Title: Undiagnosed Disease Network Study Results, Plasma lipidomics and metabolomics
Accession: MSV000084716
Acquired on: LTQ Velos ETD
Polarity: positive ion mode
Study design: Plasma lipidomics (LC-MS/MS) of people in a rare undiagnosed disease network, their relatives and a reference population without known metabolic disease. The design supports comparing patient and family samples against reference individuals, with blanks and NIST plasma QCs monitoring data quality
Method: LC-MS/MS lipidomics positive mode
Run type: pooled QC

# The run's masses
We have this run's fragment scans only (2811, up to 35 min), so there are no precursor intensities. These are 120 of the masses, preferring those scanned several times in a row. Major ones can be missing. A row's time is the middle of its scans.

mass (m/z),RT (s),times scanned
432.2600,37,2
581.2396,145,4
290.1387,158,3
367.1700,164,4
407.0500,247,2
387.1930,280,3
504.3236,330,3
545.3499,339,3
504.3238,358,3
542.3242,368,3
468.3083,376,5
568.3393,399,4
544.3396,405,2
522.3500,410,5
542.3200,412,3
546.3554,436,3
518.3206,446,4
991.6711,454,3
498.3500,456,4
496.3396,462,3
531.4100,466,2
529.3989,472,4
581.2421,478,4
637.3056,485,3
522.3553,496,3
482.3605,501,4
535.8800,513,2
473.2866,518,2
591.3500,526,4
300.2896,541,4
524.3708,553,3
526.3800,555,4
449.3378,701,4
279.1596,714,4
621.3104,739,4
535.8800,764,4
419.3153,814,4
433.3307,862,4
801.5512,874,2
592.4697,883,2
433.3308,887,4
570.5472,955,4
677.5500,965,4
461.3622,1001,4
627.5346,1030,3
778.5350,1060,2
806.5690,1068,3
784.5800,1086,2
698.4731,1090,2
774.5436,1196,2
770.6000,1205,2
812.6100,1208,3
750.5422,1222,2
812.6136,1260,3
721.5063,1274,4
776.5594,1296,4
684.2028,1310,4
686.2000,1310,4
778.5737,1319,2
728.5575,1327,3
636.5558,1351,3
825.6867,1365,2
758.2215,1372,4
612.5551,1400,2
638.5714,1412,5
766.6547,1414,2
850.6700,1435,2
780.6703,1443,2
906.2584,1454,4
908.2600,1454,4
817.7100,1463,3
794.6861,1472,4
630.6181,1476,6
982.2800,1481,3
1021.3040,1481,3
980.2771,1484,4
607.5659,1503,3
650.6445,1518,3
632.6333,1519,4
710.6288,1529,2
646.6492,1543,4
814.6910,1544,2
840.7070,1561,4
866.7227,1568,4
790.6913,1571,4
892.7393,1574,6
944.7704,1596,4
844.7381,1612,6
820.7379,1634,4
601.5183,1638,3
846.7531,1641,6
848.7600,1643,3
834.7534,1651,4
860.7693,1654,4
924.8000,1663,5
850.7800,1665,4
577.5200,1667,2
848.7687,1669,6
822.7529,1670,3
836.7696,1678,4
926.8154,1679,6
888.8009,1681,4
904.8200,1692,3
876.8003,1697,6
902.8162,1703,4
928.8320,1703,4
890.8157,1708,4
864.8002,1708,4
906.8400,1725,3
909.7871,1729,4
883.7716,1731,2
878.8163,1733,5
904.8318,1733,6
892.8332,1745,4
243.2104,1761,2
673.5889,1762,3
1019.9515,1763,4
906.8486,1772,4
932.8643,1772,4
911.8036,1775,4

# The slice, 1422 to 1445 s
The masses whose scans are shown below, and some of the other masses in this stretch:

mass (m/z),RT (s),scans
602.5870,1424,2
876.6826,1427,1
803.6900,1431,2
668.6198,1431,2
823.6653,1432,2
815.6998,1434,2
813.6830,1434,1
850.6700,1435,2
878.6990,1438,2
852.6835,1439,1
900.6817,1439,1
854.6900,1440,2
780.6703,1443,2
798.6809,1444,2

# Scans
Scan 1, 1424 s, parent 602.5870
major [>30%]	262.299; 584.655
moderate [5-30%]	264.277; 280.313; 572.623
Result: Composition C40H76NO2+; not identified further. This scan alone may not settle the call. Some main peaks are unassigned, so the spectrum may be mixed.

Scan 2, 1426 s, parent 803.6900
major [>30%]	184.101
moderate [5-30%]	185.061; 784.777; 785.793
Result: Ion formula probably C46H94N2O6P+. The selected precursor is its M+2 isotope peak. (p = 0.52)

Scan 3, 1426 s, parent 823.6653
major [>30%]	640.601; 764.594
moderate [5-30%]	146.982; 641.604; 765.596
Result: Ion C46H93N2NaO6P+, likely [M+Na]+ of C46H93N2O6P; structure open. (p = 0.92). Class: Sphingolipids.
Fragment ions:
  146.982 C2H5NaO4P+
  764.594 C43H84NNaO6P+

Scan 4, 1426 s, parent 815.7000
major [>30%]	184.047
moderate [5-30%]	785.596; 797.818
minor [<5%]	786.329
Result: Ion formula probably C47H96N2O6P+.

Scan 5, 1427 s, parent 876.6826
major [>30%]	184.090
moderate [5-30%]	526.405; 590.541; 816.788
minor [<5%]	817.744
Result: Ion formula probably C52H95NO7P+. This scan alone may not settle the call.

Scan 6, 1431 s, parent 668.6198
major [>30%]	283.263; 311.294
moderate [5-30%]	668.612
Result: Ion formula probably C41H82NO5+.
Fragment ions:
  283.263 C18H35O2+
  311.294 C20H39O2+
  668.612 C41H82NO5+ (precursor)

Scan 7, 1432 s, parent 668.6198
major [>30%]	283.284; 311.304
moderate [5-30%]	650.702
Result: Ion formula probably C41H82NO5+. This scan alone may not settle the call. Some main peaks are unassigned, so the spectrum may be mixed.

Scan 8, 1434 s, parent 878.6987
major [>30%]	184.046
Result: Ion formula probably C52H97NO7P+. This scan alone may not settle the call.

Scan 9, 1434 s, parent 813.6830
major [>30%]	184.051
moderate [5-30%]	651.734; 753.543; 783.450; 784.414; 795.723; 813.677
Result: Ion formula probably C47H94N2O6P+. This scan alone may not settle the call.

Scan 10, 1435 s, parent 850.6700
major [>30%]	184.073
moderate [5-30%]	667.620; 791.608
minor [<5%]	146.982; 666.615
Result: [M+H]+ of PC O-42:5, C50H92NO7P. (p = 0.95).
Fragment ions:
  184.073 C5H15NO4P+
  667.620 C49H79+

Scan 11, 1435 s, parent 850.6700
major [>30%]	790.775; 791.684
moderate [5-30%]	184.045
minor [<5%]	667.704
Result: Composition C50H93NO7P+; not identified further. This scan alone may not settle the call.

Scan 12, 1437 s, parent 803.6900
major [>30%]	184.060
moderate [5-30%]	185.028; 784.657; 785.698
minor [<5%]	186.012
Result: Ion formula probably C46H94N2O6P+. The selected precursor is its M+2 isotope peak.

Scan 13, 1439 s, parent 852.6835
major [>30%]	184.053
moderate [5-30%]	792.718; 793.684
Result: Ion formula probably C50H95NO7P+. This scan alone may not settle the call.

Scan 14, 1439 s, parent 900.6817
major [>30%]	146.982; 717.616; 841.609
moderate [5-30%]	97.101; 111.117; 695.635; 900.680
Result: Ion C52H96NNaO7P+, likely [M+Na]+ of C52H96NO7P; structure open. (p = 0.96). Class: Glycerophospholipids.
Fragment ions:
  97.101 C7H13+
  111.117 C8H15+
  146.982 C2H5NaO4P+
  695.635 C47H83O3+
  841.609 C49H87NaO7P+
  900.680 C52H96NNaO7P+ (precursor)

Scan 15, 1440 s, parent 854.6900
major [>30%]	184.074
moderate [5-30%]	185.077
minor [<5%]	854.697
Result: A weak lead: PC O-42:4, C50H94NO7P, [M+H]+. The selected precursor is its M+2 isotope peak. (p = 0.64)

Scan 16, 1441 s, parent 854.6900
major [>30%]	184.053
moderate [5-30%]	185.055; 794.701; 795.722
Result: A weak lead: PC O-42:4, C50H94NO7P, [M+H]+. The selected precursor is its M+2 isotope peak. (p = 0.57)

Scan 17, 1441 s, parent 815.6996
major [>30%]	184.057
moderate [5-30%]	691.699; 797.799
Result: Composition C47H96N2O6P+; not identified further. Some main peaks are unassigned, so the spectrum may be mixed.

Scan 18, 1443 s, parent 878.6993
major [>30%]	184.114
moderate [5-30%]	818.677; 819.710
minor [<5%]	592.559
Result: Comes out with scan 14, and the two masses fit one molecule, C52H96NO7P, as [M+Na]+ there and [M+H]+ here. That would make the ion C52H97NO7P+.

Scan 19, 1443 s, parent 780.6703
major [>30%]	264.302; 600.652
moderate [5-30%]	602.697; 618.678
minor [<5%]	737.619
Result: Ion formula probably C47H90NO7+. This scan alone may not settle the call.

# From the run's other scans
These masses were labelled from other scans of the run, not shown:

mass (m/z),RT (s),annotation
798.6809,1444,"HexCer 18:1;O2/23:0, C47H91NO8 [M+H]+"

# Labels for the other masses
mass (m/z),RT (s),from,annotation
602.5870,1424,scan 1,probably C40H76NO2+ (the spectrum may be mixed)
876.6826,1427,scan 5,tentatively C52H95NO7P+
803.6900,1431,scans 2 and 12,perhaps an isotope peak of C46H94N2O6P+
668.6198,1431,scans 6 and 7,tentatively C41H82NO5+
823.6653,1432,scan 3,probably C46H93N2O6P [M+Na]+
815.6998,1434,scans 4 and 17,tentatively C47H96N2O6P+
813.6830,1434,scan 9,tentatively C47H94N2O6P+
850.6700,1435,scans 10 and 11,"PC O-42:5, C50H92NO7P [M+H]+"
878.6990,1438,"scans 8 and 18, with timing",probably [M+H]+ of the molecule that gives 900.6817 (C52H96NO7P)
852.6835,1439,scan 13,tentatively C50H95NO7P+
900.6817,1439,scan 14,probably C52H96NO7P [M+Na]+
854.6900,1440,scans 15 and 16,perhaps an isotope peak of C50H95NO7P+
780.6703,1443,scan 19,tentatively C47H90NO7+

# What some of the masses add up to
- At 1439 s, 2 masses probably come from one molecule, C52H96NO7P: 900.6817 [M+Na]+ and 878.6990 [M+H]+.